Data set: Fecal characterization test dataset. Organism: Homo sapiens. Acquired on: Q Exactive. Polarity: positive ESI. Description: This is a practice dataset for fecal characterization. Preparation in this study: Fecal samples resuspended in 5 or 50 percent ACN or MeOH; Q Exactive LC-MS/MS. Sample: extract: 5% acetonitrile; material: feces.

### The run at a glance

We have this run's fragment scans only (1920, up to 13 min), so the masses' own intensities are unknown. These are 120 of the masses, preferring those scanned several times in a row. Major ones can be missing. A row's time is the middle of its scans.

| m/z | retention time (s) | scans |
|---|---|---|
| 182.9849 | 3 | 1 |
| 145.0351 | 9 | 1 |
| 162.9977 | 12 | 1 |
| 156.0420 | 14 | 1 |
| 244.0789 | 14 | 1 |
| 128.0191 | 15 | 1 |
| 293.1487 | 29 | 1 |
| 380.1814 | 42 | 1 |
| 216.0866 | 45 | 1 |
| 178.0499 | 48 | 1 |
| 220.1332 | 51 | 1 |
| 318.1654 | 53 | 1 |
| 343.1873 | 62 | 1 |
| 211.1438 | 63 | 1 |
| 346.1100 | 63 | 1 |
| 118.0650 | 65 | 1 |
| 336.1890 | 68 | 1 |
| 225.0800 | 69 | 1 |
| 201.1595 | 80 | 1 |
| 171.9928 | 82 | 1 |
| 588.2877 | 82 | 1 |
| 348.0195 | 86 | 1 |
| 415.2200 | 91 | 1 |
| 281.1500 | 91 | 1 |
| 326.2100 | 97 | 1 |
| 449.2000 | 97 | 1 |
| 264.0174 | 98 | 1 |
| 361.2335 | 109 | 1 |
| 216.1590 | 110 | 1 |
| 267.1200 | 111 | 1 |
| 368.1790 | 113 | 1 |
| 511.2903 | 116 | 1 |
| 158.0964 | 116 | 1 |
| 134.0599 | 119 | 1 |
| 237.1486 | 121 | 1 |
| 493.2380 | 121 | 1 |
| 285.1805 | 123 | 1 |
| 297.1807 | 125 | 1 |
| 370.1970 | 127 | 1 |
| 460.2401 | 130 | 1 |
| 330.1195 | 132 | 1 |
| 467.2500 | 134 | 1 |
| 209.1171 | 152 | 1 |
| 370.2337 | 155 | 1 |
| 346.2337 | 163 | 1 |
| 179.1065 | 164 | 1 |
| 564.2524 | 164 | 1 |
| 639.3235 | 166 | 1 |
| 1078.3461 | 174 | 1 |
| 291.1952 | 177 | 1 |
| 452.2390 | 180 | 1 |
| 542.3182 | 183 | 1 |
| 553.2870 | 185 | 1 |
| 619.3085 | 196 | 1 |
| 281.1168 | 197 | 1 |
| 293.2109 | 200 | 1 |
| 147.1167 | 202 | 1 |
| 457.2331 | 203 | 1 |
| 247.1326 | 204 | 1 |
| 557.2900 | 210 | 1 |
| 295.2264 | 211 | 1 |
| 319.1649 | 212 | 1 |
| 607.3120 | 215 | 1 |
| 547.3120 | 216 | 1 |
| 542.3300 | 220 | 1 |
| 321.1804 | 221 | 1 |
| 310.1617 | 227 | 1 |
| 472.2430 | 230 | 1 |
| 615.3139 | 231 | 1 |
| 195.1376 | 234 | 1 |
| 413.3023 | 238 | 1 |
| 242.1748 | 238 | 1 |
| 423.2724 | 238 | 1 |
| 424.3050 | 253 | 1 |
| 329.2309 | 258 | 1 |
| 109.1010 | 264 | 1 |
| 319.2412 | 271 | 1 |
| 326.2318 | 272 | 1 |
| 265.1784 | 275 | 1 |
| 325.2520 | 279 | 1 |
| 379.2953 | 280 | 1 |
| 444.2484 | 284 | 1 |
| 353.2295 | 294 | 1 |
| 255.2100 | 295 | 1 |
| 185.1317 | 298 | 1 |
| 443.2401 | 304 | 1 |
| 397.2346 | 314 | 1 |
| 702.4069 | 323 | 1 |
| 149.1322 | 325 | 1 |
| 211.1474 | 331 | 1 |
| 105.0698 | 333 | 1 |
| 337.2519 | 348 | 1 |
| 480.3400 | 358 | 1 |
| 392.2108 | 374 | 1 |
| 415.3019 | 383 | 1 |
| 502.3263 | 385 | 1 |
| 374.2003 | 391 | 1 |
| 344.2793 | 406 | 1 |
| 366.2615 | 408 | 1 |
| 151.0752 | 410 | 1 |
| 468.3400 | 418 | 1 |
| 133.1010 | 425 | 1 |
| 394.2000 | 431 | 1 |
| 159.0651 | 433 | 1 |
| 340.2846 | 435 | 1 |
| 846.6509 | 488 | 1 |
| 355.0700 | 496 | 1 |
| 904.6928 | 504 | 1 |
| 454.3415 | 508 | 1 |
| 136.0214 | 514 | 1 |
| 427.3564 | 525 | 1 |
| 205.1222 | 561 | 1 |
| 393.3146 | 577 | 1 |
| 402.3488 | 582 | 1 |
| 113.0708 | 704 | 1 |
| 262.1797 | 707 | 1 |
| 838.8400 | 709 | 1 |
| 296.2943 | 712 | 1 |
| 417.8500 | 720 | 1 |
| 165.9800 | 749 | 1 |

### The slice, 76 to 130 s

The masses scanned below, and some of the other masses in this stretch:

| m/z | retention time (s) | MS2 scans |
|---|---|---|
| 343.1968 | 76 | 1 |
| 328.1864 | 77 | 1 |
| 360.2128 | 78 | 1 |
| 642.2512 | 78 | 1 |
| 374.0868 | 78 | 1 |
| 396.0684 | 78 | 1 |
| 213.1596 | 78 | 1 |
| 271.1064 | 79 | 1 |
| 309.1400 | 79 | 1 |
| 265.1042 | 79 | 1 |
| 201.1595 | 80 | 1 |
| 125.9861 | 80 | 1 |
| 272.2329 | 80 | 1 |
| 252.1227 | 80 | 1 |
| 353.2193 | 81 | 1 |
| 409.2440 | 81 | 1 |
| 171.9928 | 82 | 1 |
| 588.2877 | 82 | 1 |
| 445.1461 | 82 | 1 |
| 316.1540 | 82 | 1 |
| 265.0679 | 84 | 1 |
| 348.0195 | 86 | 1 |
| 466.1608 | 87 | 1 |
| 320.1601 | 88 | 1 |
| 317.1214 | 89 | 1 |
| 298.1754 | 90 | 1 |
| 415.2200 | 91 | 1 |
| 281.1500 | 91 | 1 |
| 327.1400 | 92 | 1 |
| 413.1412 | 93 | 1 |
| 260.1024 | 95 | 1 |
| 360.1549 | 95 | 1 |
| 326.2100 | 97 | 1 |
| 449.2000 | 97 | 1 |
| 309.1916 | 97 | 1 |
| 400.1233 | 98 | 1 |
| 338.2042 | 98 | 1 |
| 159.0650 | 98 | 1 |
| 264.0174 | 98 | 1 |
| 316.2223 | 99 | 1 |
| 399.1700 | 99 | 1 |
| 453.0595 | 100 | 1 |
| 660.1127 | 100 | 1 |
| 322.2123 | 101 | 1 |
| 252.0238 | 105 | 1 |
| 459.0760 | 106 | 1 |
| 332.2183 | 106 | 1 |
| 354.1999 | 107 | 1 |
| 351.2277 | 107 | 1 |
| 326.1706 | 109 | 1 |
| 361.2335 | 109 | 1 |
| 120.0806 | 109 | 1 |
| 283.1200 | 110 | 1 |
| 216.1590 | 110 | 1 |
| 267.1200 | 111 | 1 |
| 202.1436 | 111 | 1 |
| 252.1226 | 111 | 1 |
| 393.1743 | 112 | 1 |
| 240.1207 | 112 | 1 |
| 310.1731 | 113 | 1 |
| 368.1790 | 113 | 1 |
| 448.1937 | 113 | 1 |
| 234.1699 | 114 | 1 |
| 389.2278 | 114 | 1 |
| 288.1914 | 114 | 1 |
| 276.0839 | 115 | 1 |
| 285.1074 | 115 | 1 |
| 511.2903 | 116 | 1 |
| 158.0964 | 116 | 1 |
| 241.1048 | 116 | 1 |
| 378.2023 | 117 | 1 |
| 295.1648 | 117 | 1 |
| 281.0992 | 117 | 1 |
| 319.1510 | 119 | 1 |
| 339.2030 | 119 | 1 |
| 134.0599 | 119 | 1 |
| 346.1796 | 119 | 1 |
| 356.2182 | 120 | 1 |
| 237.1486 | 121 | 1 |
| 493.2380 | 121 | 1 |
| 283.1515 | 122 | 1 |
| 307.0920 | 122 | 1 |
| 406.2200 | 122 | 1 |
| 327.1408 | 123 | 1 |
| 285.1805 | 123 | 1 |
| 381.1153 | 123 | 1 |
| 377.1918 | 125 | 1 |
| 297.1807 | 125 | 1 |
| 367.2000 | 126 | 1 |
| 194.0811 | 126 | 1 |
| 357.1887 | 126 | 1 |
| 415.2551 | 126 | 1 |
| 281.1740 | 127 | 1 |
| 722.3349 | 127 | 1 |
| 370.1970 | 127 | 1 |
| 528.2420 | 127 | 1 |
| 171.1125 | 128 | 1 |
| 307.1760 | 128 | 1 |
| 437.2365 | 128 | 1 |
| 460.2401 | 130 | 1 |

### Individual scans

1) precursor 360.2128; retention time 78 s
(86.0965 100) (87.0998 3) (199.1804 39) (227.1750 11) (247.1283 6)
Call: C16H30N3O6+; most likely C16H29N3O6 as [M+H]+. No structure assigned.
Assigned peaks: 247.1283: C10H19N2O5+; 227.1750: C12H23N2O2+; 199.1804: C11H23N2O+; 86.0965: C5H12N+
Chance of each structure for C16H29N3O6 [M+H]+: Ile-Ile-Asp, CCC(C)C(N)C(=O)NC(C(=O)NC(CC(=O)O)C(=O)O)C(C)CC, p=11%; Ile-Leu-Asp, CCC(C)C(N)C(=O)NC(CC(C)C)C(=O)NC(CC(=O)O)C(=O)O, p=9%; Leu-Ile-Asp, CCC(C)C(NC(=O)C(N)CC(C)C)C(=O)NC(CC(=O)O)C(=O)O, p=8%; Leu-Leu-Asp, CC(C)CC(N)C(=O)NC(CC(C)C)C(=O)NC(CC(=O)O)C(=O)O, p=6%; none of these, p=66%

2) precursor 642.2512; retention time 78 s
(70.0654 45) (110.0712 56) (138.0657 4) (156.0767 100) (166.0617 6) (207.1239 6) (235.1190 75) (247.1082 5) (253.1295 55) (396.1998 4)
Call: C29H36N7O10+; most likely C29H35N7O10 as [M+H]+. No structure assigned. Class: Polypeptides.
Assigned peaks: 253.1295: C11H17N4O3+; 247.1082: C13H15N2O3+; 235.1190: C11H15N4O2+; 207.1239: C10H15N4O+; 166.0617: C7H8N3O2+; 156.0767: C6H10N3O2+; 110.0712: C5H8N3+; 70.0654: C4H8N+
Chance of each structure for C29H35N7O10 [M+H]+: O=C(O)CC(NC(=O)C(Cc1ccc(O)cc1)NC(=O)C1CCC(=O)N1)C(=O)N1CCCC1C(=O)NC(Cc1cnc[nH]1)C(=O)O (in silico), p=15%; O=C(O)CC(NC(=O)C1CCC(=O)N1)C(=O)NC(Cc1ccc(O)cc1)C(=O)N1CCCC1C(=O)NC(Cc1cnc[nH]1)C(=O)O (in silico), p=8%; none of these, p=77%

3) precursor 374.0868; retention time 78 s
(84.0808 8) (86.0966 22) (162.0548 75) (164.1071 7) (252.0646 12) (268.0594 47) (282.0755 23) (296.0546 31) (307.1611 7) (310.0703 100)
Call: Ion formula probably C18H16NO8+.
Assigned peaks: 310.0703: C17H12NO5+ (CH2O2 + H2O lost); 296.0546: C16H10NO5+ (C2H6O3 lost); 282.0755: C16H12NO4+ (C2H4O4 lost); 268.0594: C15H10NO4+; 252.0646: C15H10NO3+; 162.0548: C9H8NO2+

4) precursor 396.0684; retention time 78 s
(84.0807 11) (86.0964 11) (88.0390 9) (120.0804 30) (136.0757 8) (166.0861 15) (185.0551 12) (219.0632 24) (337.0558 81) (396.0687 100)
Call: Ion formula probably C18H15NNaO8+. Another ion of the same compound would help confirm this.
Assigned peaks: 396.0687: precursor; 337.0558: C16H12NNaO6+•; 136.0757: C8H10NO+; 120.0804: C8H10N+; 88.0390: C3H6NO2+

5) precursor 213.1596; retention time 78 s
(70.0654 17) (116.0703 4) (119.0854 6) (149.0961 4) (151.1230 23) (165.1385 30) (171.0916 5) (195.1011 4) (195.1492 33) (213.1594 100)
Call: Ion formula C11H21N2O2+; adduct and structure open.
Assigned peaks: 213.1594: precursor; 195.1492: C11H19N2O+ (H2O lost); 165.1385: C10H17N2+ (CH4O2 lost); 151.1230: C9H15N2+ (C2H6O2 lost); 149.0961: C10H13O+; 119.0854: C9H11+; 116.0703: C5H10NO2+ (C6H11N lost); 70.0654: C4H8N+

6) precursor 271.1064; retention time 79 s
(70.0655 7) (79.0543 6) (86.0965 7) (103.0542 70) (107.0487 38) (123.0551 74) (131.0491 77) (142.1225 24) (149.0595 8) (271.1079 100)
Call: Low-mass fragments fit 123.0551 C6H7N2O+, 103.0542 C8H7+, 86.0965 C5H12N+, 79.0543 C6H7+, 70.0655 C4H8N+. Ranked ion formulas (unconfirmed): C15H15N2O3+, score 0.24; C10H16ClN6O+, score 0.19; C9H16N6O2P+, score 0.08. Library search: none.

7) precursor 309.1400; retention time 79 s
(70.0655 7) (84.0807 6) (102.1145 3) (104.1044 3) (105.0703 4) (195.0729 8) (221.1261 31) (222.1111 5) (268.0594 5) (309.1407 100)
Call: Ion formula probably C13H22N2NaO5+.
Assigned peaks: 309.1407: precursor; 222.1111: C10H17NNaO3+ (C3H5NO2 lost); 221.1261: C10H18N2NaO2+ (C3H4O3 lost); 105.0703: C8H9+; 84.0807: C5H10N+; 70.0655: C4H8N+

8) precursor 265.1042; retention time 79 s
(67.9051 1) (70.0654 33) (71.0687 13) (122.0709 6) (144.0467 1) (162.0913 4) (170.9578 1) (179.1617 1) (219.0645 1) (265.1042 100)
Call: Low-mass fragments fit 122.0709 C6H8N3+, 70.0654 C4H8N+. No formula scored well. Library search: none.

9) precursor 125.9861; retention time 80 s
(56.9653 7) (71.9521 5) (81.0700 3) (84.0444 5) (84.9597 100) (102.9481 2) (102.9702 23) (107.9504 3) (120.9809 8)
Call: Probably not a sample metabolite as such: calcium adduct ion, CaC3H4NO2+.

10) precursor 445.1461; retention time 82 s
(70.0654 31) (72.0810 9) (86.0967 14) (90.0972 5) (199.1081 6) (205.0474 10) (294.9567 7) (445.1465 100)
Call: Low-mass fragments fit 86.0967 C5H12N+, 72.0810 C4H10N+, 70.0654 C4H8N+. No formula scored well. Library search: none.

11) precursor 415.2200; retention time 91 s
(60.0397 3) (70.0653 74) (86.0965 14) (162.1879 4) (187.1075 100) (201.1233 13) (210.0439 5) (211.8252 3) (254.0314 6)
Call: C18H31N4O7+; most likely C18H30N4O7 as [M+H]+. No structure assigned. Class: Polypeptides.
Assigned peaks: 201.1233: C9H17N2O3+; 187.1075: C8H15N2O3+; 86.0965: C5H12N+; 70.0653: C4H8N+

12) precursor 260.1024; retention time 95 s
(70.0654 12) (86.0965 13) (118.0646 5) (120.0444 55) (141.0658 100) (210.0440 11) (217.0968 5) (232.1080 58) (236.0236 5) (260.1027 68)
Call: Formula only (level 4): ion C13H14N3O3+; adduct uncertain.
Assigned peaks: 260.1027: precursor; 232.1080: C12H14N3O2+ (CO lost); 217.0968: C12H13N2O2+ (HNCO lost); 141.0658: C6H9N2O2+; 120.0444: C7H6NO+; 118.0646: C8H8N+; 70.0654: C4H8N+

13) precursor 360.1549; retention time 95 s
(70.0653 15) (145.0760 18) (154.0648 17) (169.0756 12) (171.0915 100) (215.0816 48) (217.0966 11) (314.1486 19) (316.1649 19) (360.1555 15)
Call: C18H22N3O5+; most likely C18H21N3O5 as [M+H]+. No structure assigned.
Assigned peaks: 360.1555: precursor; 316.1649: C17H22N3O3+ (CO2 lost); 314.1486: C17H20N3O3+ (CH2O2 lost); 217.0966: C12H13N2O2+; 215.0816: C12H11N2O2+; 171.0915: C11H11N2+; 169.0756: C11H9N2+; 154.0648: C11H8N+; 145.0760: C9H9N2+; 70.0653: C4H8N+
Chance of each structure for C18H21N3O5 [M+H]+: CC(C)C(NC(=O)C1Cc2c([nH]c3ccccc23)C(C(=O)O)N1)C(=O)O (in silico), p=10%; none of these, p=90%

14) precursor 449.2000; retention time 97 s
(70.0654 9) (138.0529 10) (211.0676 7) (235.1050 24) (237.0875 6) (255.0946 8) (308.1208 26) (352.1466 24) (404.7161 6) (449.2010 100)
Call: C19H30N4NaO7+; most likely C19H30N4O7 as [M+Na]+. No structure assigned.
Assigned peaks: 449.2010: precursor; 352.1466: C14H23N3NaO6+ (C5H7NO lost); 308.1208: C12H19N3NaO5+; 237.0875: C11H13N2O4+; 235.1050: C10H16N2NaO3+; 211.0676: C4H11N4O6+; 138.0529: C5H9NNaO2+; 70.0654: C4H8N+

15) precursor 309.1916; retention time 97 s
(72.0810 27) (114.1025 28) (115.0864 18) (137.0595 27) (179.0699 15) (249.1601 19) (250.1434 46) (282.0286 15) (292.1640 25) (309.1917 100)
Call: C15H25N4O3+; most likely C15H24N4O3 as [M+H]+. No structure assigned.
Assigned peaks: 309.1917: precursor; 250.1434: C14H20NO3+ (CH5N3 lost); 249.1601: C14H21N2O2+ (CH4N2O lost); 179.0699: C10H11O3+; 137.0595: C8H9O2+; 115.0864: C5H11N2O+; 114.1025: C5H12N3+; 72.0810: C4H10N+
Chance of each structure for C15H24N4O3 [M+H]+: COc1cc(CCC(=O)NCCCCNC(=N)N)ccc1O (in silico), p=13%; COc1ccc(CCC(=O)NCCCCNC(=N)N)cc1O (in silico), p=7%; none of these, p=80%

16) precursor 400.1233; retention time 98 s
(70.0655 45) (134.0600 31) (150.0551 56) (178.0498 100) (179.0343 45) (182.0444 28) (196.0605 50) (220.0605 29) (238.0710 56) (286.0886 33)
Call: Ion formula C17H22NO10+; adduct and structure open.
Assigned peaks: 238.0710: C11H12NO5+; 220.0605: C11H10NO4+; 196.0605: C9H10NO4+; 182.0444: C8H8NO4+; 179.0343: C9H7O4+; 178.0498: C9H8NO3+; 150.0551: C8H8NO2+; 134.0600: C8H8NO+; 70.0655: C4H8N+

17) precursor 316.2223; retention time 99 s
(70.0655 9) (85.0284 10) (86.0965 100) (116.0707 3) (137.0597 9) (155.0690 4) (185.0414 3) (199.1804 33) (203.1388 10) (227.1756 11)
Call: C15H30N3O4+; most likely C15H29N3O4 as [M+H]+. No structure assigned.
Assigned peaks: 227.1756: C12H23N2O2+ (C3H7NO2 lost); 203.1388: C9H19N2O3+; 199.1804: C11H23N2O+; 137.0597: C8H9O2+; 86.0965: C5H12N+; 85.0284: C4H5O2+; 70.0655: C4H8N+
Chance of each structure for C15H29N3O4 [M+H]+: Ile-Ile-Ala, CCC(C)C(N)C(=O)NC(C(=O)NC(C)C(=O)O)C(C)CC, p=9%; Leu-Leu-Ala, CC(C)CC(N)C(=O)NC(CC(C)C)C(=O)NC(C)C(=O)O, p=6%; Ile-Leu-Ala, CCC(C)C(N)C(=O)NC(CC(C)C)C(=O)NC(C)C(=O)O, p=6%; Leu-Ile-Ala, CCC(C)C(NC(=O)C(N)CC(C)C)C(=O)NC(C)C(=O)O, p=5%; none of these, p=74%

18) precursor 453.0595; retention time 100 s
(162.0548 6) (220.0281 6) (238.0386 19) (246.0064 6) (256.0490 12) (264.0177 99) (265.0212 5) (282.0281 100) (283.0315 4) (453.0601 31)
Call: The ion is best explained as C18H17N2O10S+.
Assigned peaks: 453.0601: precursor; 282.0281: C8H12NO8S+; 264.0177: C8H10NO7S+; 246.0064: C8H8NO6S+; 220.0281: C7H10NO5S+; 162.0548: C9H8NO2+

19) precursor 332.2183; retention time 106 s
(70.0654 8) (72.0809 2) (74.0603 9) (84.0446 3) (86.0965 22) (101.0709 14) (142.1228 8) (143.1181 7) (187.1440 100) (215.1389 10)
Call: C15H30N3O5+; most likely C15H29N3O5 as [M+H]+. No structure assigned. Class: Carboxylic acids and derivatives.
Assigned peaks: 215.1389: C10H19N2O3+; 187.1440: C9H19N2O2+; 143.1181: C7H15N2O+; 142.1228: C8H16NO+; 101.0709: C4H9N2O+; 86.0965: C5H12N+; 74.0603: C3H8NO+; 70.0654: C4H8N+
Chance of each structure for C15H29N3O5 [M+H]+: Thr-Leu-Val, CC(C)CC(NC(=O)C(N)C(C)O)C(=O)NC(C(=O)O)C(C)C, p=16%; Thr-Ile-Val, CCC(C)C(NC(=O)C(N)C(C)O)C(=O)NC(C(=O)O)C(C)C, p=11%; none of these, p=73%

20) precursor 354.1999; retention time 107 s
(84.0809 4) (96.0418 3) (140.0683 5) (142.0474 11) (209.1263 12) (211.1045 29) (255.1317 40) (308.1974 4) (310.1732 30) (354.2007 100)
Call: Elutes with scan 19, and together they fit one molecule, C15H29N3O5, as [M+H]+ there and [M+Na]+ here. The ion is then C15H29N3NaO5+.
Assigned peaks: 354.2007: precursor; 310.1732: C13H25N3NaO4+ (C2H4O lost); 255.1317: C10H20N2NaO4+ (C5H9NO lost); 211.1045: C8H16N2NaO3+; 209.1263: C9H18N2NaO2+; 142.0474: C4H9NNaO3+; 140.0683: C5H11NNaO2+; 96.0418: C3H7NNaO+; 84.0809: C5H10N+

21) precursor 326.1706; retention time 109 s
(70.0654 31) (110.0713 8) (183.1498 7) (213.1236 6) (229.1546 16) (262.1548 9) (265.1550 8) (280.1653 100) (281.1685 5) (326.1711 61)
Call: C15H24N3O5+; most likely C15H23N3O5 as [M+H]+. No structure assigned.
Assigned peaks: 326.1711: precursor; 280.1653: C14H22N3O3+ (CH2O2 lost); 265.1550: C14H21N2O3+ (CH3NO2 lost); 262.1548: C14H20N3O2+ (CH2O2 + H2O lost); 229.1546: C11H21N2O3+ (C4H3NO2 lost); 213.1236: C10H17N2O3+; 183.1498: C10H19N2O+; 110.0713: C5H8N3+; 70.0654: C4H8N+

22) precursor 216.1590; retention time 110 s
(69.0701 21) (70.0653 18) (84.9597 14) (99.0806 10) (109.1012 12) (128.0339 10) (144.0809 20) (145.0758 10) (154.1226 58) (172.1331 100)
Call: C11H22NO3+; most likely C11H21NO3 as [M+H]+. No structure assigned.
Assigned peaks: 172.1331: C9H18NO2+ (C2H4O lost); 154.1226: C9H16NO+ (C2H6O2 lost); 109.1012: C8H13+; 99.0806: C6H11O+; 70.0653: C4H8N+; 69.0701: C5H9+

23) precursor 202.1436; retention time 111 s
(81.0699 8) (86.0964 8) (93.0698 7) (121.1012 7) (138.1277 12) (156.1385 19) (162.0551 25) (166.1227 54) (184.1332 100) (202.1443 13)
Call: C10H20NO3+; most likely C10H19NO3 as [M+H]+. No structure assigned.
Assigned peaks: 202.1443: precursor; 184.1332: C10H18NO2+ (H2O lost); 166.1227: C10H16NO+ (2 H2O lost); 156.1385: C9H18NO+ (CH2O2 lost); 138.1277: C9H16N+ (CH2O2 + H2O lost); 121.1012: C9H13+; 93.0698: C7H9+; 86.0964: C5H12N+; 81.0699: C6H9+
Chance of each structure for C10H19NO3 [M+H]+: 10-amino-9-oxodecanoic acid, NCC(=O)CCCCCCCC(=O)O, p=10%; none of these, p=90%

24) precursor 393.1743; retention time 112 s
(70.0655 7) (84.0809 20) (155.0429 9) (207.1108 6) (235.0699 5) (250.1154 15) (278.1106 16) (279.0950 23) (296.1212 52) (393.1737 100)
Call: C16H26N4NaO6+; most likely C16H26N4O6 as [M+Na]+. No structure assigned.
Assigned peaks: 393.1737: precursor; 296.1212: C11H19N3NaO5+ (C5H7NO lost); 279.0950: C11H16N2NaO5+; 278.1106: C11H17N3NaO4+; 250.1154: C10H17N3NaO3+; 235.0699: C9H12N2NaO4+; 207.1108: C9H16N2NaO2+; 155.0429: C4H8N2NaO3+; 84.0809: C5H10N+; 70.0655: C4H8N+

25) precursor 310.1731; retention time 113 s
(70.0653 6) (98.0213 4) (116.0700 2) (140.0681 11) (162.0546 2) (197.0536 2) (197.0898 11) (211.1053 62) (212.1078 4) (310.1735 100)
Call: C13H25N3NaO4+; most likely C13H25N3O4 as [M+Na]+. No structure assigned.
Assigned peaks: 310.1735: precursor; 211.1053: C8H16N2NaO3+ (C5H9NO lost); 197.0898: C7H14N2NaO3+; 140.0681: C5H11NNaO2+; 98.0213: C2H5NNaO2+; 70.0653: C4H8N+
Chance of each structure for C13H25N3O4 [M+Na]+: Ile-Gly-Val, CCC(C)C(N)C(=O)NCC(=O)NC(C(=O)O)C(C)C, p=15%; none of these, p=85%

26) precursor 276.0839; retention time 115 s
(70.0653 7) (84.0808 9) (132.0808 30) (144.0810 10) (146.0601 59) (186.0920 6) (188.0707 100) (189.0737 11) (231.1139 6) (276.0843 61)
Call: C12H15NNaO5+; most likely C12H15NO5 as [M+Na]+. No structure assigned. Another ion of the same compound would help confirm this.
Assigned peaks: 276.0843: precursor; 188.0707: C11H10NO2+; 146.0601: C9H8NO+; 144.0810: C10H10N+; 132.0808: C9H10N+; 84.0808: C5H10N+; 70.0653: C4H8N+

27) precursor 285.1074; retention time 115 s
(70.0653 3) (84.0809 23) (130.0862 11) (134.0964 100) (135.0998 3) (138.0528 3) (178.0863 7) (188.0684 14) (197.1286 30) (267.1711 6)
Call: Level 4: C12H16N2O6 | [M+H]+.
Assigned peaks: 197.1286: C10H17N2O2+ (C2O4 lost); 178.0863: C10H12NO2+; 134.0964: C9H12N+; 130.0862: C6H12NO2+; 84.0809: C5H10N+

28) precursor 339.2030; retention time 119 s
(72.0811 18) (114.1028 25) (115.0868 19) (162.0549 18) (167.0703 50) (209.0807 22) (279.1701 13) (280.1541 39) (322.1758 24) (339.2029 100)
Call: C16H27N4O4+; most likely C16H26N4O4 as [M+H]+. No structure assigned.
Assigned peaks: 339.2029: precursor; 322.1758: C16H24N3O4+ (NH3 lost); 280.1541: C15H22NO4+ (CH5N3 lost); 279.1701: C15H23N2O3+ (CH4N2O lost); 209.0807: C11H13O4+; 167.0703: C9H11O3+; 162.0549: C9H8NO2+; 115.0868: C5H11N2O+; 114.1028: C5H12N3+; 72.0811: C4H10N+
Chance of each structure for C16H26N4O4 [M+H]+: COc1cc(CCC(=O)NCCCCN=C(N)N)cc(OC)c1O (in silico), p=12%; none of these, p=88%

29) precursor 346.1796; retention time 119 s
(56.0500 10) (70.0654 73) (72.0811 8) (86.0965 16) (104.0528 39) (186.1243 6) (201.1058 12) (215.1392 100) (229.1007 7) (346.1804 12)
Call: C15H28N3O4S+; most likely C15H27N3O4S as [M+H]+. No structure assigned.
Assigned peaks: 346.1804: precursor; 229.1007: C10H17N2O2S+; 215.1392: C10H19N2O3+; 201.1058: C9H17N2OS+; 186.1243: C8H16N3O2+; 104.0528: C4H10NS+; 86.0965: C5H12N+; 72.0811: C4H10N+; 70.0654: C4H8N+; 56.0500: C3H6N+
Chance of each structure for C15H27N3O4S [M+H]+: Met-Pro-Val, CSCCC(N)C(=O)N1CCCC1C(=O)NC(C(=O)O)C(C)C, p=32%; none of these, p=68%

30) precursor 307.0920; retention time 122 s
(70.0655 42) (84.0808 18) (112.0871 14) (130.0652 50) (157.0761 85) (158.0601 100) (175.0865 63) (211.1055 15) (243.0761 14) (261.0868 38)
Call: C14H15N2O6+; most likely C14H14N2O6 as [M+H]+. No structure assigned.
Assigned peaks: 261.0868: C13H13N2O4+ (CH2O2 lost); 243.0761: C13H11N2O3+ (CH2O2 + H2O lost); 175.0865: C10H11N2O+; 158.0601: C10H8NO+; 157.0761: C10H9N2+; 130.0652: C9H8N+; 84.0808: C5H10N+; 70.0655: C4H8N+

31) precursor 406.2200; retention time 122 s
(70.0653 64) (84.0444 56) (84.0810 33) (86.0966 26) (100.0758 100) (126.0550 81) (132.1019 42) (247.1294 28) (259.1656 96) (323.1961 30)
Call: Low-mass fragments fit 132.1019 C6H14NO2+, 126.0550 C6H8NO2+, 100.0758 C5H10NO+, 86.0966 C5H12N+, 84.0810 C5H10N+, 84.0444 C4H6NO+, 70.0653 C4H8N+. No formula scored well. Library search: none.

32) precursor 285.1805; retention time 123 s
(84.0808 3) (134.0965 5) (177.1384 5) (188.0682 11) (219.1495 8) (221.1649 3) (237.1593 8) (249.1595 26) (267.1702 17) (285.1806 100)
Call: C14H25N2O4+; most likely C14H24N2O4 as [M+H]+. No structure assigned.
Assigned peaks: 285.1806: precursor; 267.1702: C14H23N2O3+ (H2O lost); 249.1595: C14H21N2O2+ (2 H2O lost); 237.1593: C13H21N2O2+ (CH4O2 lost); 221.1649: C13H21N2O+ (CH2O2 + H2O lost); 219.1495: C13H19N2O+; 177.1384: C11H17N2+; 134.0965: C9H12N+; 84.0808: C5H10N+
Chance of each structure for C14H24N2O4 [M+H]+: CC(C)(C)CCc1cn2c(n1)C(O)C(O)C(O)C2CO, p=15%; CCCCCCc1cnc(C(O)C(O)C(O)CO)cn1 (in silico), p=3%; none of these, p=82%

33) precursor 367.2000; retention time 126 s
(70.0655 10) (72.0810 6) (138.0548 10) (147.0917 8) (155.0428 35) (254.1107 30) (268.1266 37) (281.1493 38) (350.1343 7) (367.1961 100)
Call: Low-mass fragments fit 147.0917 C9H11N2+, 138.0548 C7H8NO2+, 72.0810 C4H10N+, 70.0655 C4H8N+. No formula scored well. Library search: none.

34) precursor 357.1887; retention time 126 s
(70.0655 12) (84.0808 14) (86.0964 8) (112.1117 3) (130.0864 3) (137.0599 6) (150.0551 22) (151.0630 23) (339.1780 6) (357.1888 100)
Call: Mass differences fit H2O to 339.1780. Low-mass fragments fit 130.0864 C6H12NO2+, 112.1117 C7H14N+, 86.0964 C5H12N+, 84.0808 C5H10N+, 70.0655 C4H8N+. No formula scored well. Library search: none.

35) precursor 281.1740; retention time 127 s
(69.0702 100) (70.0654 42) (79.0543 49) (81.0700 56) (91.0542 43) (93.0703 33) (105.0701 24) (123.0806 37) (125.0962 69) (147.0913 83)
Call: Low-mass fragments fit 147.0913 C9H11N2+, 125.0962 C8H13O+, 123.0806 C8H11O+, 105.0701 C8H9+, 93.0703 C7H9+, 91.0542 C7H7+, 81.0700 C6H9+, 79.0543 C6H7+, 70.0654 C4H8N+, 69.0702 C5H9+. No formula scored well. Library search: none.

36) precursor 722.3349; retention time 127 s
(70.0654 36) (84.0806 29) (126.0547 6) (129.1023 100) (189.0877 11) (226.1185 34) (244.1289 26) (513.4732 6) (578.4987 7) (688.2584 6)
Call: C32H48N7O12+; most likely C32H47N7O12 as [M+H]+. No structure assigned.
Assigned peaks: 244.1289: C10H18N3O4+; 226.1185: C10H16N3O3+; 129.1023: C6H13N2O+; 126.0547: C6H8NO2+; 84.0806: C5H10N+; 70.0654: C4H8N+
Chance of each structure for C32H47N7O12 [M+H]+: NCCCCC(NC(=O)C(CC(=O)O)NC(=O)C(CCC(=O)O)NC(=O)C(N)CO)C(=O)N1CCCC1C(=O)NC(Cc1ccccc1)C(=O)O, p=13%; none of these, p=87%

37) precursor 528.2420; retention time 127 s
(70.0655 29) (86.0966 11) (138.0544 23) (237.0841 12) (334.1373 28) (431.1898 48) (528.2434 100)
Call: Ion formula probably C24H35N5NaO7+.
Assigned peaks: 528.2434: precursor; 431.1898: C19H28N4NaO6+ (C5H7NO lost); 334.1373: C14H21N3NaO5+; 237.0841: C9H14N2NaO4+; 138.0544: C7H8NO2+; 86.0966: C5H12N+; 70.0655: C4H8N+

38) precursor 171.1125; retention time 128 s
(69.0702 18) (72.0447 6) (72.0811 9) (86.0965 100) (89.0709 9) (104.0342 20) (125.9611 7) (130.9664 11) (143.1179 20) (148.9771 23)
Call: C8H15N2O2+; most likely C8H14N2O2 as [M+H]+. No structure assigned.
Assigned peaks: 143.1179: C7H15N2O+ (CO lost); 89.0709: C3H9N2O+ (C5H6O lost); 86.0965: C5H12N+ (C3H3NO2 lost); 72.0811: C4H10N+ (C4H5NO2 lost); 72.0447: C3H6NO+ (C5H9NO lost); 69.0702: C5H9+
Chance of each structure for C8H14N2O2 [M+H]+: 2-methyl-5-propan-2-yl-2,5-dihydropyrazine-3,6-diol, CC1N=C(O)C(C(C)C)N=C1O, p=6%; 3-(2-methylpropyl)piperazine-2,5-dione, CC(C)CC1NC(=O)CNC1=O, p=4%; none of these, p=90%

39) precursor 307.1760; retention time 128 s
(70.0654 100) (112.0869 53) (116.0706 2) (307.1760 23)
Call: Ranked ion formulas (unconfirmed): C15H23N4O3+, score 0.81. The first would be C15H22N4O3 as [M+H]+. If C15H23N4O3+: assigned product ions: 112.0869 C5H10N3+, 70.0654 C4H8N+. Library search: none.

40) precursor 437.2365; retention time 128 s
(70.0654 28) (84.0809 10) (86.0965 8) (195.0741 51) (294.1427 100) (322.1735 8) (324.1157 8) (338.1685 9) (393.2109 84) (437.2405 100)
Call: Low-mass fragments fit 86.0965 C5H12N+, 84.0809 C5H10N+, 70.0654 C4H8N+. No formula scored well. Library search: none.

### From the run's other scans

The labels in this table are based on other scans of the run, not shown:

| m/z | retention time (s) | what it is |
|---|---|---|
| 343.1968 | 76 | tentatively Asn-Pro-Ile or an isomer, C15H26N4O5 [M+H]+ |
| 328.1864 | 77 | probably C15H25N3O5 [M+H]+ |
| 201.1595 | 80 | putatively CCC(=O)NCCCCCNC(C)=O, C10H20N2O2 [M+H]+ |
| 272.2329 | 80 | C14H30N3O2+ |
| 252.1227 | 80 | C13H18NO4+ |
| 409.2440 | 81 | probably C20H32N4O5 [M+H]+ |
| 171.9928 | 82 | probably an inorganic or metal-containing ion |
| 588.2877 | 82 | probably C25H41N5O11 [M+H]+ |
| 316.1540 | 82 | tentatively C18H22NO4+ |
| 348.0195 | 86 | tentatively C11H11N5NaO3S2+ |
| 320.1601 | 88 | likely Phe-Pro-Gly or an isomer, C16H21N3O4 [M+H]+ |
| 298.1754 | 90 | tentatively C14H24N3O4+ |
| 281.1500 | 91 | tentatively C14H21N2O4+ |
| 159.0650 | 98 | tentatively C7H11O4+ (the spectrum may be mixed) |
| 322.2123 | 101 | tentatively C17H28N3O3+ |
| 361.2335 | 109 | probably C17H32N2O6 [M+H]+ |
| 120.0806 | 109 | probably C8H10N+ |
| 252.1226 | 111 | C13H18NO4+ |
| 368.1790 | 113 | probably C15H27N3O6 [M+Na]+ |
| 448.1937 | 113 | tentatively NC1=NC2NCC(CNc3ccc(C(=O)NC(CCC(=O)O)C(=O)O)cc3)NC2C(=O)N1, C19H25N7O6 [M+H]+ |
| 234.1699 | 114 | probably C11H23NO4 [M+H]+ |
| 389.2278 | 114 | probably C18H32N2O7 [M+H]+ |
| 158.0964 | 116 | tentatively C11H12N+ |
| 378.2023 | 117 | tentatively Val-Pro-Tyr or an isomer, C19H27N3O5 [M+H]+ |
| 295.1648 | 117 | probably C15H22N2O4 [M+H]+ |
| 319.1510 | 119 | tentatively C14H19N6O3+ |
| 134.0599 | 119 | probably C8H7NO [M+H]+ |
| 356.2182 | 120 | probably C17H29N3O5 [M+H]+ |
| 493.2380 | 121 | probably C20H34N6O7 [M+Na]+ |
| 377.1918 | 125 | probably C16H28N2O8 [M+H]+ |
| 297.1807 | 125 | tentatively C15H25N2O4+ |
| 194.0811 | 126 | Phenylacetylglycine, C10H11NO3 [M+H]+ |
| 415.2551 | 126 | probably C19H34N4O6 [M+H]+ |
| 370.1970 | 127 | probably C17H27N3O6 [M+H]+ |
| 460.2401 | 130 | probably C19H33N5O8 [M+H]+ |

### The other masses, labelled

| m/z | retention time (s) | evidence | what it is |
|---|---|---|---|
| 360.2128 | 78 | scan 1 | probably C16H29N3O6 [M+H]+ |
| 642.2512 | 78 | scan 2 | probably C29H35N7O10 [M+H]+ |
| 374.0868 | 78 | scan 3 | tentatively C18H16NO8+ |
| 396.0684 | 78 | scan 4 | tentatively C18H15NNaO8+ |
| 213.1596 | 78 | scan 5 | C11H21N2O2+ |
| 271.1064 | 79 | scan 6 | no label |
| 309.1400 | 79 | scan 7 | tentatively C13H22N2NaO5+ |
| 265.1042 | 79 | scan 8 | no label |
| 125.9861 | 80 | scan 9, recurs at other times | probably a calcium adduct ion (perhaps background, or a peak's tail) |
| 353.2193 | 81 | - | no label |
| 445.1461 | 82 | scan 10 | no label |
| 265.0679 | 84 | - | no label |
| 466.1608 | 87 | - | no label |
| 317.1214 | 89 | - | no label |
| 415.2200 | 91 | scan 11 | probably C18H30N4O7 [M+H]+ |
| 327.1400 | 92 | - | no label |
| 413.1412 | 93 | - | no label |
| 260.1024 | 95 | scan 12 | C13H14N3O3+ |
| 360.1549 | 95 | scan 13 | probably C18H21N3O5 [M+H]+ |
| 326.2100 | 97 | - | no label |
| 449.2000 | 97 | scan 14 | probably C19H30N4O7 [M+Na]+ |
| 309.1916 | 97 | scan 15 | probably C15H24N4O3 [M+H]+ |
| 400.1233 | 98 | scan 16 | C17H22NO10+ |
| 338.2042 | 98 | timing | probably [M+Na]+ of the molecule that gives 316.2223 (C15H29N3O4) |
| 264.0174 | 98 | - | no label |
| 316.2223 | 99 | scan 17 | probably C15H29N3O4 [M+H]+ |
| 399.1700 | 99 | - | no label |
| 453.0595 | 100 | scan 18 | C18H17N2O10S+ |
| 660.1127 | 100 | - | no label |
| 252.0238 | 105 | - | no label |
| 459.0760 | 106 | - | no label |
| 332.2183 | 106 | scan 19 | probably C15H29N3O5 [M+H]+ |
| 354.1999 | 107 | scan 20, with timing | probably [M+Na]+ of the molecule that gives 332.2183 (C15H29N3O5) |
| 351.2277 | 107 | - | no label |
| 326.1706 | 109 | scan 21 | probably C15H23N3O5 [M+H]+ |
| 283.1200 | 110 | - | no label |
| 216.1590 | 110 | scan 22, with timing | probably [M+H-H2O]+ of the molecule that gives 234.1699 (C11H23NO4) |
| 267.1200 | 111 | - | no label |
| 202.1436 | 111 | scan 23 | probably C10H19NO3 [M+H]+ |
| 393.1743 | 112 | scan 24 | probably C16H26N4O6 [M+Na]+ |
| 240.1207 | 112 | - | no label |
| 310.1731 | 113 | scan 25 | probably C13H25N3O4 [M+Na]+ |
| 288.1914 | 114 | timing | probably [M+H]+ of the molecule that gives 310.1731 (C13H25N3O4) |
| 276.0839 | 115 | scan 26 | probably C12H15NO5 [M+Na]+ |
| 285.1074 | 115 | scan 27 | probably C12H16N2O6 [M+H]+ |
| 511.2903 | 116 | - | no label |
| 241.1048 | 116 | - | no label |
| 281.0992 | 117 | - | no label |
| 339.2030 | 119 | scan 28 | probably C16H26N4O4 [M+H]+ |
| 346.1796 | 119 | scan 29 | probably C15H27N3O4S [M+H]+ |
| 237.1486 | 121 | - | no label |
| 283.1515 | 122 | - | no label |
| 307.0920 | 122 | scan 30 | probably C14H14N2O6 [M+H]+ |
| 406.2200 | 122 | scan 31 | no label |
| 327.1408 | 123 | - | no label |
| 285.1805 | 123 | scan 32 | probably C14H24N2O4 [M+H]+ |
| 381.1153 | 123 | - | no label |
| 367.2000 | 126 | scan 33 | no label |
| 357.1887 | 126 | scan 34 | no label |
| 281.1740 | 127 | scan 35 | no label |
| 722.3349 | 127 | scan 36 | probably C32H47N7O12 [M+H]+ |
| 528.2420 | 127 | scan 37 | tentatively C24H35N5NaO7+ |
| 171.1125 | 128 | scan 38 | probably C8H14N2O2 [M+H]+ |
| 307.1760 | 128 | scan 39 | no label |
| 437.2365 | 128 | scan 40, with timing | probably [M+Na]+ of the molecule that gives 415.2551 (C19H34N4O6) |

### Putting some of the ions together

- At 99 s, 2 masses probably come from one molecule, C15H29N3O4: 316.2223 [M+H]+ and 338.2042 [M+Na]+.
- At 106 s, 2 masses probably come from one molecule, C15H29N3O5: 332.2183 [M+H]+ and 354.1999 [M+Na]+.
- At 113 s, 2 masses probably come from one molecule, C13H25N3O4: 310.1731 [M+Na]+ and 288.1914 [M+H]+.
- At 114 s, 2 masses probably come from one molecule, C11H23NO4: 234.1699 [M+H]+ and 216.1590 [M+H-H2O]+.
- At 126 s, 2 masses probably come from one molecule, C19H34N4O6: 415.2551 [M+H]+ and 437.2365 [M+Na]+.